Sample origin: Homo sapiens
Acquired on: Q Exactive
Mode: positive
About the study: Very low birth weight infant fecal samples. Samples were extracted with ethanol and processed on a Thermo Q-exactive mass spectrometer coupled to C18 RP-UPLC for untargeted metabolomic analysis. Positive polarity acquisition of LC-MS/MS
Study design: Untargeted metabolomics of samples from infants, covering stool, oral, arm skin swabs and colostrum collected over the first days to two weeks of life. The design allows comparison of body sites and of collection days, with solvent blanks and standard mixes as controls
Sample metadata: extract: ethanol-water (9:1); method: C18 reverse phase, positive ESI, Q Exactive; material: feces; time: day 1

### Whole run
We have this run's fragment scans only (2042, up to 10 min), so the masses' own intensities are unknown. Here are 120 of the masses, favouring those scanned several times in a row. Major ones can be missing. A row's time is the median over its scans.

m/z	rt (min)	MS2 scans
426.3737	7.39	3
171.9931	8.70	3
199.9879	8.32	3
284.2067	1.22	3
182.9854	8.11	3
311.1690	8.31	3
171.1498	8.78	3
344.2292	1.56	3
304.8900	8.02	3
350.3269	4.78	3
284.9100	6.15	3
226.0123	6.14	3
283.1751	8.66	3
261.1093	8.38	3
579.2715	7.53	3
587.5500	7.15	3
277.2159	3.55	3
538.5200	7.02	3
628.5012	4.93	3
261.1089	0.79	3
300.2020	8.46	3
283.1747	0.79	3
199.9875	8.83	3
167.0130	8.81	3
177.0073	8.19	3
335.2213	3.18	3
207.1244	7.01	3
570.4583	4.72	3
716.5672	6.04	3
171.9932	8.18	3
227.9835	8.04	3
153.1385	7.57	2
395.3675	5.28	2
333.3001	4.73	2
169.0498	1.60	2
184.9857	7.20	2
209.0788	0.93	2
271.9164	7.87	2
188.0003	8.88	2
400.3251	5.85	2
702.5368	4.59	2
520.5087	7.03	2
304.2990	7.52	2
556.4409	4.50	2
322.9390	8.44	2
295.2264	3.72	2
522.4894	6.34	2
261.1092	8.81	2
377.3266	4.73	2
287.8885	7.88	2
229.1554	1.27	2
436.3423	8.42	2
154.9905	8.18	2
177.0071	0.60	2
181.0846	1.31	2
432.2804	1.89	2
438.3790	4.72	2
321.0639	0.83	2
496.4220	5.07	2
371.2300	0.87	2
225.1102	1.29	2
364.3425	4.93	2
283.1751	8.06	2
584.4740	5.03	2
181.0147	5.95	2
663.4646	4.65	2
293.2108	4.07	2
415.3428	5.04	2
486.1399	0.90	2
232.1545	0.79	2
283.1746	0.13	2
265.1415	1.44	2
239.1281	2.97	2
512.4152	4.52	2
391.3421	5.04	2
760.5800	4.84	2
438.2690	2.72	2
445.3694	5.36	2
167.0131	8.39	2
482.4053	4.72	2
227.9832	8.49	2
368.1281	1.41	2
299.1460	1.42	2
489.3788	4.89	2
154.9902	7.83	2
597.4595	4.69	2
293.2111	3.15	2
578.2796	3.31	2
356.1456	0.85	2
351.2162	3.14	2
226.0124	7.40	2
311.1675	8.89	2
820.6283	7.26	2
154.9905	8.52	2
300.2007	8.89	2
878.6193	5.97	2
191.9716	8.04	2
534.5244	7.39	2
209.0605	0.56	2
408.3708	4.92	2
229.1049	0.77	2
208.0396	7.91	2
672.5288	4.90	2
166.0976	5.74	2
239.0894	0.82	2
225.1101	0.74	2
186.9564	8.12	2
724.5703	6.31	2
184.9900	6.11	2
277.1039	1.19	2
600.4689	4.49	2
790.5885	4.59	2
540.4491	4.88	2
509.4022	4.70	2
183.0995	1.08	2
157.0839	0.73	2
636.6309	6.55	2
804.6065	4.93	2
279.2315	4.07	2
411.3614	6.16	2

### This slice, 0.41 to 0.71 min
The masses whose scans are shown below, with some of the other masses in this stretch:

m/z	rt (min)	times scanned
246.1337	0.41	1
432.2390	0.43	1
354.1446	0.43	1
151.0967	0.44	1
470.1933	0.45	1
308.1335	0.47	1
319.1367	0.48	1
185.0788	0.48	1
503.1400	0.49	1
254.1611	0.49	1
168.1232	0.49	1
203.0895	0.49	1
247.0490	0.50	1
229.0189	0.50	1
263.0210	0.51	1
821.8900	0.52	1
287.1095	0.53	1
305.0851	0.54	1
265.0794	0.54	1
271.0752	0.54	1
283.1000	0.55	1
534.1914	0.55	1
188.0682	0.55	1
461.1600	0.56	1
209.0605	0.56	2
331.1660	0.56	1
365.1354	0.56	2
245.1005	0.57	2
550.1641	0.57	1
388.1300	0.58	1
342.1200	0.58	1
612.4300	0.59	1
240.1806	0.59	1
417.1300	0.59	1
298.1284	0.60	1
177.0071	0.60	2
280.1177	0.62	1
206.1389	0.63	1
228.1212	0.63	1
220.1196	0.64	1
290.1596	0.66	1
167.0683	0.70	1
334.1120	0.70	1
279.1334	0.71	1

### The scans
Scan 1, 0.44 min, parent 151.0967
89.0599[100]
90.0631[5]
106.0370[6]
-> [M+H]+ of C6H14O4, probably Triethylene glycol, OCCOCCOCCO. Estimated probability 0.80.
Ranked candidates for C6H14O4 [M+H]+: 0.80 Triethylene glycol, OCCOCCOCCO; 0.20 none of these
Fragment ions: m/z 89.0599 C4H9O2+ from *CCOCCO

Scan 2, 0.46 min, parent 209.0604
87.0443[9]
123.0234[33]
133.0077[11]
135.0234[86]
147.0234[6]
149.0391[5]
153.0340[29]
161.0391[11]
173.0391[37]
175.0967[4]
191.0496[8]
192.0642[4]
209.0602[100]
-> Precursor loses 2 H2O to 173.0391. By mass alone: 87.0443 C4H7O2+. Tentative formulas, best first: C14H9O2+ 0.84; C6H13N2O4S+ 0.13. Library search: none.

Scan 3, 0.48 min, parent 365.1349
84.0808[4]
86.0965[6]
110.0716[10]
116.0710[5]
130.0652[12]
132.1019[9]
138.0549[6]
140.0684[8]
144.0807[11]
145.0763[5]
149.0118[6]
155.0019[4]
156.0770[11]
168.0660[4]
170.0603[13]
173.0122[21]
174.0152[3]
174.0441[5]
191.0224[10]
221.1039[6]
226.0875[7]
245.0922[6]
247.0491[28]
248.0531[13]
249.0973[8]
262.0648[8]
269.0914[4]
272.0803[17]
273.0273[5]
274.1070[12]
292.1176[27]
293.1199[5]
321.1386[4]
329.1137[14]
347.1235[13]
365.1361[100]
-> Precursor loses H2O to 347.1235, 2 H2O to 329.1137. By mass alone: 145.0763 C9H9N2+, 144.0807 C10H10N+, 130.0652 C9H8N+, 116.0710 C5H10NO2+, 86.0965 C5H12N+, 84.0808 C5H10N+. Commonly read as 130.0652 (indole methylene), though other structures fit. No confident formula. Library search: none.

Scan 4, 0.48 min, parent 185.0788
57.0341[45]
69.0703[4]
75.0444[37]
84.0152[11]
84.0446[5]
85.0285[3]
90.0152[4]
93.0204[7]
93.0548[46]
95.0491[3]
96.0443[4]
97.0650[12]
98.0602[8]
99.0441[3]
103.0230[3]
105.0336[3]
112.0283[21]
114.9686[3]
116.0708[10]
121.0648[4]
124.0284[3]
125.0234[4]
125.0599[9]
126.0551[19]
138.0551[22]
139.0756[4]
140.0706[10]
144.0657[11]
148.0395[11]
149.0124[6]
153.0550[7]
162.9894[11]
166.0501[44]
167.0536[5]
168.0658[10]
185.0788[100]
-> By mass alone: 144.0657 C6H10NO3+, 116.0708 C5H10NO2+, 93.0548 C3H9O3+, 75.0444 C3H7O2+, 69.0703 C5H9+, 57.0341 C3H5O+. No confident formula. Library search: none.

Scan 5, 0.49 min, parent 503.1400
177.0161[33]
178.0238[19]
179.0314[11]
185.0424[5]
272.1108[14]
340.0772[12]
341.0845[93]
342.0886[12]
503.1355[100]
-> C19H28NaO14+; most likely C19H28O14 as [M+Na]+. No structure assigned. Estimated probability 0.98. Class: Organooxygen compounds.
Ranked candidates for C19H28O14 [M+Na]+: 0.11 COc1cc(O)cc(OC2OC(CO)C(O)C(O)C2O)c1OC1OC(CO)C(O)C(O)C1O (in silico); 0.04 COc1c(OC2OC(CO)C(O)C(O)C2O)ccc(OC2OC(CO)C(O)C(O)C2O)c1O (in silico); 0.04 COc1cc(OC2OC(CO)C(O)C(O)C2O)cc(O)c1OC1OC(CO)C(O)C(O)C1O (in silico); 0.81 none of these
Fragment ions: m/z 503.1355 C19H28NaO14+ precursor; m/z 341.0845 C13H18NaO9+; m/z 340.0772 C13H17NaO9+•; m/z 185.0424 C6H10NaO5+; m/z 179.0314 C7H8NaO4+; m/z 178.0238 C7H7NaO4+•; m/z 177.0161 C7H6NaO4+

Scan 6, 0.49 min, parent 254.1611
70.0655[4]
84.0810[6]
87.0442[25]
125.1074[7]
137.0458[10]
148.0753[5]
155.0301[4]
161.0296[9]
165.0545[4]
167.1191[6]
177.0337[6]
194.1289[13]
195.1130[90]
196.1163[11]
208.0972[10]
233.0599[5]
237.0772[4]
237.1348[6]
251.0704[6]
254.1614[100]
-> Ion formula probably C11H20N5O2+. Estimated probability 0.56.
Ranked candidates for C11H19N5O2 [M+H]+: 0.32 Verpacamide A, NC(N)=NCCCC1NC(=O)C2CCCN2C1=O; 0.68 none of these
Fragment ions: m/z 254.1614 C11H20N5O2+ precursor; m/z 237.1348 C11H17N4O2+ (loss of NH3); m/z 208.0972 C9H12N4O2+•; m/z 195.1130 C10H15N2O2+ (loss of CH5N3); m/z 194.1289 C10H16N3O+ (loss of CH4N2O); m/z 167.1191 C9H15N2O+ (loss of C2H5N3O); m/z 148.0753 C9H10NO+; m/z 137.0458 C5H5N4O+; m/z 125.1074 C7H13N2+; m/z 87.0442 C4H7O2+; m/z 84.0810 C5H10N+; m/z 70.0655 C4H8N+

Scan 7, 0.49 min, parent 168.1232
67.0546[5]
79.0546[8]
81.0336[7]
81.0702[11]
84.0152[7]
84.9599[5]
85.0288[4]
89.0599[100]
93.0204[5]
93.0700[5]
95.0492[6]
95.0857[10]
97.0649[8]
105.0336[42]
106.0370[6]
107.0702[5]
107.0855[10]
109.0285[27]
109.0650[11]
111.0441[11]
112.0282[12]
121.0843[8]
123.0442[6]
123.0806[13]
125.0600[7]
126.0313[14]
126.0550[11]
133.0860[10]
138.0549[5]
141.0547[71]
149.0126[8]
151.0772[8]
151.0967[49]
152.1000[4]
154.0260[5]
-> Elutes with scan 1, and the two masses fit one molecule, C6H14O4, as [M+H]+ there and [M+NH4]+ here. The ion is then C6H18NO4+.

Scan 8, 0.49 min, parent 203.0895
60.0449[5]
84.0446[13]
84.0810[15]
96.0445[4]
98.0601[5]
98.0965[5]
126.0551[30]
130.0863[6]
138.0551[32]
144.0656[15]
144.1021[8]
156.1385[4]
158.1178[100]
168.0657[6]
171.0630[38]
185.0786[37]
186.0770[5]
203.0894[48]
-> Precursor loses H2O to 185.0786, CH4O to 171.0630. By mass alone: 144.0656 C6H10NO3+, 84.0810 C5H10N+, 84.0446 C4H6NO+. Commonly read as 84.0810 (lysine or pipecolate immonium), though other structures fit. No confident formula. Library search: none.

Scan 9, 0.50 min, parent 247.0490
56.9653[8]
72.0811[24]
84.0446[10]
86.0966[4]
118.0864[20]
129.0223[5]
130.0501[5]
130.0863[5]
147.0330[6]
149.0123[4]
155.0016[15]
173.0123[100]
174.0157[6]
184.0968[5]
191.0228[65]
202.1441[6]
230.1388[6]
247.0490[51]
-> Reads as metal adduct ion. Estimated probability 0.51.

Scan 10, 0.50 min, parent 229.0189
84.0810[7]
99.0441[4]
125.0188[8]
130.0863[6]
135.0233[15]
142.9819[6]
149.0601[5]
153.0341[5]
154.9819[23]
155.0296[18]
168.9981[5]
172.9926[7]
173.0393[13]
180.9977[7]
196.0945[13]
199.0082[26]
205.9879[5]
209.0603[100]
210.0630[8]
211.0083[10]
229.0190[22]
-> Precursor loses H2O to 211.0083, CH2O to 199.0082. No confident formula. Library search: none.

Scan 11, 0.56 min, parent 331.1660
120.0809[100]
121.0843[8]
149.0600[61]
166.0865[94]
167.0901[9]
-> Ion formula C18H23N2O4+; adduct and structure open. Estimated probability 1.00.
Fragment ions: m/z 166.0865 C9H12NO2+; m/z 149.0600 C9H9O2+; m/z 120.0809 C8H10N+

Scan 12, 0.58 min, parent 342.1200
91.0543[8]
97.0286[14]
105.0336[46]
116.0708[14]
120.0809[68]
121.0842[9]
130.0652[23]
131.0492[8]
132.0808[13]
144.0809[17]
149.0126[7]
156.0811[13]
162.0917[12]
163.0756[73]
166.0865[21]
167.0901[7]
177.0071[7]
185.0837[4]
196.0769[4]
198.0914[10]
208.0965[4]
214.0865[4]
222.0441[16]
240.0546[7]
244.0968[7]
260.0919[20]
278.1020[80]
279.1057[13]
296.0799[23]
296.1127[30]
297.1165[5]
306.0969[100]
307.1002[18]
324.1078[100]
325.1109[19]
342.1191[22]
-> C15H20NO8+; most likely C15H19NO8 as [M+H]+. No structure assigned. Estimated probability 0.98.
Ranked candidates for C15H19NO8 [M+H]+: 0.15 O=C(O)C(Cc1ccccc1)NC(=O)C1OC(O)C(O)C(O)C1O (in silico); 0.05 O=C(O)C(Cc1ccccc1)NCC(=O)C(O)C(O)C(O)C(=O)O; 0.80 none of these
Fragment ions: m/z 342.1191 C15H20NO8+ precursor; m/z 324.1078 C15H18NO7+ (loss of H2O); m/z 306.0969 C15H16NO6+ (loss of 2 H2O); m/z 296.1127 C14H18NO6+ (loss of CH2O2); m/z 278.1020 C14H16NO5+ (loss of CH2O2 + H2O); m/z 260.0919 C14H14NO4+; m/z 244.0968 C14H14NO3+; m/z 214.0865 C13H12NO2+; m/z 208.0965 C11H14NO3+; m/z 198.0914 C13H12NO+; m/z 196.0769 C13H10NO+; m/z 166.0865 C9H12NO2+; m/z 163.0756 C10H11O2+; m/z 162.0917 C10H12NO+; m/z 156.0811 C11H10N+; m/z 144.0809 C10H10N+; m/z 132.0808 C9H10N+; m/z 131.0492 C9H7O+; m/z 130.0652 C9H8N+; m/z 120.0809 C8H10N+; m/z 116.0708 C5H10NO2+; m/z 105.0336 C7H5O+; m/z 97.0286 C5H5O2+; m/z 91.0543 C7H7+

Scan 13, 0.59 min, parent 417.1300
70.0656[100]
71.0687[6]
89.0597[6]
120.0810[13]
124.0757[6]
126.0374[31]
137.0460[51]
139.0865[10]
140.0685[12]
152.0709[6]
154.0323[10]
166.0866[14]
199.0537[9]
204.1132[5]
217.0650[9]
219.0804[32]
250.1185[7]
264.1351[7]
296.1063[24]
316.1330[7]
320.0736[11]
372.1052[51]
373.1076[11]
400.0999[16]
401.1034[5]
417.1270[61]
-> C16H25N4O5S2+; most likely C16H24N4O5S2 as [M+H]+. No structure assigned. Estimated probability 0.76.
Ranked candidates for C16H24N4O5S2 [M+H]+: 0.12 NC1CSSCC(C(=O)O)NC(=O)C2CCCN2C(=O)C2CCCN2C1=O (in silico); 0.88 none of these
Fragment ions: m/z 417.1270 C16H25N4O5S2+ precursor; m/z 400.0999 C16H22N3O5S2+ (loss of NH3); m/z 372.1052 C15H22N3O4S2+ (loss of CH3NO); m/z 320.0736 C11H18N3O4S2+ (loss of C5H7NO); m/z 316.1330 C13H22N3O4S+; m/z 296.1063 C13H18N3O3S+; m/z 264.1351 C13H18N3O3+; m/z 250.1185 C12H16N3O3+; m/z 204.1132 C11H14N3O+; m/z 166.0866 C9H12NO2+; m/z 154.0323 C7H8NOS+; m/z 152.0709 C8H10NO2+; m/z 140.0685 C5H8N4O+•; m/z 139.0865 C7H11N2O+; m/z 126.0374 C6H8NS+; m/z 124.0757 C7H10NO+; m/z 120.0810 C8H10N+; m/z 89.0597 C4H9O2+; m/z 70.0656 C4H8N+

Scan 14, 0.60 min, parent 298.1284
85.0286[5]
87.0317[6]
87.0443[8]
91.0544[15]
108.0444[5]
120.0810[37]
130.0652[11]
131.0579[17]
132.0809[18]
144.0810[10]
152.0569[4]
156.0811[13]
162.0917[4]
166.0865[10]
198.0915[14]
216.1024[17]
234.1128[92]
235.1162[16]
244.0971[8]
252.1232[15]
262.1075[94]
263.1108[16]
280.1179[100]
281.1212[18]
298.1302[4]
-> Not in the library, but it fragments like a known compound (O=CC(NC(Cc1ccccc1)C(=O)O)C(O)C(O)C(O)CO) offset by -30.0106 = -CH2O. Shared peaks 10, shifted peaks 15. Likely C14H19NO6, observed as [M+H]+. Treat the relationship as a lead only.
Fragment ions: m/z 298.1302 C14H20NO6+ precursor; m/z 280.1179 C14H18NO5+ (loss of H2O); m/z 262.1075 C14H16NO4+ (loss of 2 H2O); m/z 252.1232 C13H18NO4+ (loss of CH2O2); m/z 244.0971 C14H14NO3+ (loss of 3 H2O); m/z 234.1128 C13H16NO3+ (loss of CH2O2 + H2O); m/z 216.1024 C13H14NO2+; m/z 198.0915 C13H12NO+; m/z 166.0865 C9H12NO2+; m/z 162.0917 C10H12NO+; m/z 156.0811 C11H10N+; m/z 144.0810 C10H10N+; m/z 132.0809 C9H10N+; m/z 130.0652 C9H8N+; m/z 120.0810 C8H10N+; m/z 91.0544 C7H7+; m/z 87.0443 C4H7O2+; m/z 85.0286 C4H5O2+

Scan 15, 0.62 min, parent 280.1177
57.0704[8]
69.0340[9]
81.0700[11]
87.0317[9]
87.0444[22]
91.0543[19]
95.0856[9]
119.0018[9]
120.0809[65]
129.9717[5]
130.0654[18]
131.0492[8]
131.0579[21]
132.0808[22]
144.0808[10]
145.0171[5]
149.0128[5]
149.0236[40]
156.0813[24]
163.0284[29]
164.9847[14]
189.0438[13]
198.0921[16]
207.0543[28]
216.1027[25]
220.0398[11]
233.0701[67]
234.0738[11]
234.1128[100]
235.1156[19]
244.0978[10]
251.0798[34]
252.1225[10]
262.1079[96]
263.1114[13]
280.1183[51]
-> Elutes with scan 14, and the two masses fit one molecule, C14H19NO6, as [M+H]+ there and [M+H-H2O]+ here. The ion is then C14H18NO5+.
Fragment ions: m/z 280.1183 C14H18NO5+ precursor; m/z 262.1079 C14H16NO4+ (loss of H2O); m/z 252.1225 C13H18NO4+ (loss of CO); m/z 251.0798 C12H13NO5+•; m/z 244.0978 C14H14NO3+ (loss of 2 H2O); m/z 234.1128 C13H16NO3+ (loss of CH2O2); m/z 233.0701 C12H11NO4+•; m/z 216.1027 C13H14NO2+ (loss of CH2O2 + H2O); m/z 207.0543 C10H9NO4+•; m/z 198.0921 C13H12NO+; m/z 156.0813 C11H10N+; m/z 149.0236 C8H5O3+; m/z 144.0808 C10H10N+; m/z 132.0808 C9H10N+; m/z 131.0492 C9H7O+; m/z 130.0654 C9H8N+; m/z 120.0809 C8H10N+; m/z 95.0856 C7H11+; m/z 91.0543 C7H7+; m/z 87.0444 C4H7O2+; m/z 81.0700 C6H9+; m/z 69.0340 C4H5O+; m/z 57.0704 C4H9+

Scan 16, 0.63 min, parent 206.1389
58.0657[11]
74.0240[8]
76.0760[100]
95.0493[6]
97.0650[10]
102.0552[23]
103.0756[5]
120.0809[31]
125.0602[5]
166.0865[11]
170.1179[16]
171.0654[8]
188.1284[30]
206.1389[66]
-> [M+H]+ of C9H19NO4, probably Dexpanthenol, CC(C)(CO)C(O)C(=O)NCCCO. Estimated probability 0.80. Class: Fatty Acyls.
Ranked candidates for C9H19NO4 [M+H]+: 0.80 Dexpanthenol, CC(C)(CO)C(O)C(=O)NCCCO; 0.20 none of these
Fragment ions: m/z 206.1389 C9H20NO4+ precursor; m/z 188.1284 C9H18NO3+ (loss of H2O); m/z 170.1179 C9H16NO2+ (loss of 2 H2O); m/z 125.0602 C7H9O2+; m/z 120.0809 C8H10N+; m/z 103.0756 C5H11O2+ from *C(O)C(C)(C)CO; m/z 102.0552 C4H8NO2+ from *C(=O)NCCCO; m/z 97.0650 C6H9O+; m/z 95.0493 C6H7O+; m/z 76.0760 C3H10NO+; m/z 74.0240 C2H4NO2+; m/z 58.0657 C3H8N+

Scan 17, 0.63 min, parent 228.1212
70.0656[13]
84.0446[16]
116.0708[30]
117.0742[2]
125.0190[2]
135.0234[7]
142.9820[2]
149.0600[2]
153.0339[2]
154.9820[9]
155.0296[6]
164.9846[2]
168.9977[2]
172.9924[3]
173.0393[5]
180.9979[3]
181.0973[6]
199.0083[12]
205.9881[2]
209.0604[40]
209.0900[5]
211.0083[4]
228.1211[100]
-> Comes out with scan 16, and the two masses fit one molecule, C9H19NO4, as [M+H]+ there and [M+Na]+ here. The ion is then C9H19NNaO4+.

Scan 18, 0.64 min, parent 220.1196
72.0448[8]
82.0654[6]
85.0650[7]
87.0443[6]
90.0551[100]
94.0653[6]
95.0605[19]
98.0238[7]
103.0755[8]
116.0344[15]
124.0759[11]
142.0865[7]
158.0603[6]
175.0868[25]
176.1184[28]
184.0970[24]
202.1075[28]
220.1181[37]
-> Level 3: C9H17NO5 | [M+H]+ | pantothenic acid or isomer | CC(C)(CO)C(O)C(=O)NCCC(=O)O.
Fragment ions: m/z 220.1181 C9H18NO5+ precursor; m/z 202.1075 C9H16NO4+ (loss of H2O); m/z 184.0970 C9H14NO3+ (loss of 2 H2O); m/z 142.0865 C7H12NO2+ (loss of C2H6O3); m/z 124.0759 C7H10NO+; m/z 116.0344 C4H6NO3+; m/z 103.0755 C5H11O2+; m/z 98.0238 C4H4NO2+; m/z 90.0551 C3H8NO2+; m/z 85.0650 C5H9O+; m/z 72.0448 C3H6NO+

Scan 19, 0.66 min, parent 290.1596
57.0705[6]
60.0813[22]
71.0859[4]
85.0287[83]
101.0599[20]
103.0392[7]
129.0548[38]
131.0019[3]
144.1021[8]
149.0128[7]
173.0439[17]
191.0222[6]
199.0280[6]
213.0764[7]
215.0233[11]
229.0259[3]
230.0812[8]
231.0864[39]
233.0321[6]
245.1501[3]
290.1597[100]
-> CAR 6:1;O2, C13H23NO6, [M+H]+; acylcarnitine by its class-specific fragments. The places of the oxygens and of any double bond are not determined.
Fragment ions: m/z 290.1597 C13H24NO6+ precursor; m/z 231.0864 C10H15O6+ (loss of C3H9N); m/z 213.0764 C10H13O5+; m/z 173.0439 C7H9O5+; m/z 144.1021 C7H14NO2+; m/z 129.0548 C6H9O3+; m/z 103.0392 C4H7O3+; m/z 101.0599 C5H9O2+; m/z 85.0287 C4H5O2+; m/z 71.0859 C5H11+; m/z 60.0813 C3H10N+; m/z 57.0705 C4H9+

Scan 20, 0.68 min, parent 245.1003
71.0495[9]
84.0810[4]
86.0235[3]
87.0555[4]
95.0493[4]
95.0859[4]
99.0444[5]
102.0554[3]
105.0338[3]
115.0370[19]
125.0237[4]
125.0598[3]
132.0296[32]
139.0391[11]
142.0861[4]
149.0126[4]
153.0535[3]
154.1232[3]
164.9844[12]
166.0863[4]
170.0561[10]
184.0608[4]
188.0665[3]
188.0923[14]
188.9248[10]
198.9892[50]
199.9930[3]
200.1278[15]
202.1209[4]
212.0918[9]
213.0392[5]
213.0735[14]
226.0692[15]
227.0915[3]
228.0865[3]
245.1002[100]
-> Ion formula probably C9H18NaO6+. A better scan would help confirm this.

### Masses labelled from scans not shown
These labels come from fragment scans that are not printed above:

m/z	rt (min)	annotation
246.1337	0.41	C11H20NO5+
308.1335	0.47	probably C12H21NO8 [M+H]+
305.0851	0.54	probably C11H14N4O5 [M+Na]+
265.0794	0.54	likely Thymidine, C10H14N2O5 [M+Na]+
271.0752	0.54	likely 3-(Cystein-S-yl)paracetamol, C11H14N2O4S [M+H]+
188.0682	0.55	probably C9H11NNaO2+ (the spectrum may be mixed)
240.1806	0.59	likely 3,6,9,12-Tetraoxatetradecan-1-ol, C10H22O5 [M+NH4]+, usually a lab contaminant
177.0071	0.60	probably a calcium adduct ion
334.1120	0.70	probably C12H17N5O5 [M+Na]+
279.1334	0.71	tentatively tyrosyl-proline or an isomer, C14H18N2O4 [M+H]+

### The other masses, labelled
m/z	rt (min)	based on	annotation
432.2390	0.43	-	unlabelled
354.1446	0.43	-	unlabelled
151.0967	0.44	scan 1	likely Triethylene glycol, C6H14O4 [M+H]+, usually a lab contaminant
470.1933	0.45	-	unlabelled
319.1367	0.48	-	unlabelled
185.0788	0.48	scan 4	unlabelled
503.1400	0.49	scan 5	probably C19H28O14 [M+Na]+
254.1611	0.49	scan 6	tentatively C11H20N5O2+
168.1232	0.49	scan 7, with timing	probably [M+NH4]+ of the molecule that gives 151.0967 (likely Triethylene glycol), usually a lab contaminant
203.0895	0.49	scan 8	unlabelled
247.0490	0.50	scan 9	probably a metal adduct ion
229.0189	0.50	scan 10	unlabelled
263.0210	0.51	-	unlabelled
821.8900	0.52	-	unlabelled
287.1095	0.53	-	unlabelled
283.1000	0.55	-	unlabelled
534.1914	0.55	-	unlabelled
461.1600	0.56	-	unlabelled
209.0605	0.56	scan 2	unlabelled
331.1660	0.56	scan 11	C18H23N2O4+
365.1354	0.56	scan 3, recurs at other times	unlabelled (perhaps background, or a peak's tail)
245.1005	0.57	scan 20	tentatively C9H18NaO6+
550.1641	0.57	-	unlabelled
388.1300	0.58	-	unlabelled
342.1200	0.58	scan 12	probably C15H19NO8 [M+H]+
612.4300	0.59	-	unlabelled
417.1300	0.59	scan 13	probably C16H24N4O5S2 [M+H]+
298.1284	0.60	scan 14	probably C14H19NO6 [M+H]+
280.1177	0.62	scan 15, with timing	probably [M+H-H2O]+ of the molecule that gives 298.1284 (C14H19NO6)
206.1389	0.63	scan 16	likely Dexpanthenol, C9H19NO4 [M+H]+
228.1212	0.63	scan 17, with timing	probably [M+Na]+ of the molecule that gives 206.1389 (likely Dexpanthenol)
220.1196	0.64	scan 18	tentatively pantothenic acid or an isomer, C9H17NO5 [M+H]+
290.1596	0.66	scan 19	CAR 6:1;O2, C13H23NO6 [M+H]+
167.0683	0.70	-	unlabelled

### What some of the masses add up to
- At 0.44 min, 2 masses probably come from one molecule, likely Triethylene glycol (C6H14O4), usually a lab contaminant: 151.0967 [M+H]+ and 168.1232 [M+NH4]+.
- At 0.60 min, 2 masses probably come from one molecule, C14H19NO6: 298.1284 [M+H]+ and 280.1177 [M+H-H2O]+.
- At 0.63 min, 2 masses probably come from one molecule, likely Dexpanthenol (C9H19NO4): 206.1389 [M+H]+ and 228.1212 [M+Na]+.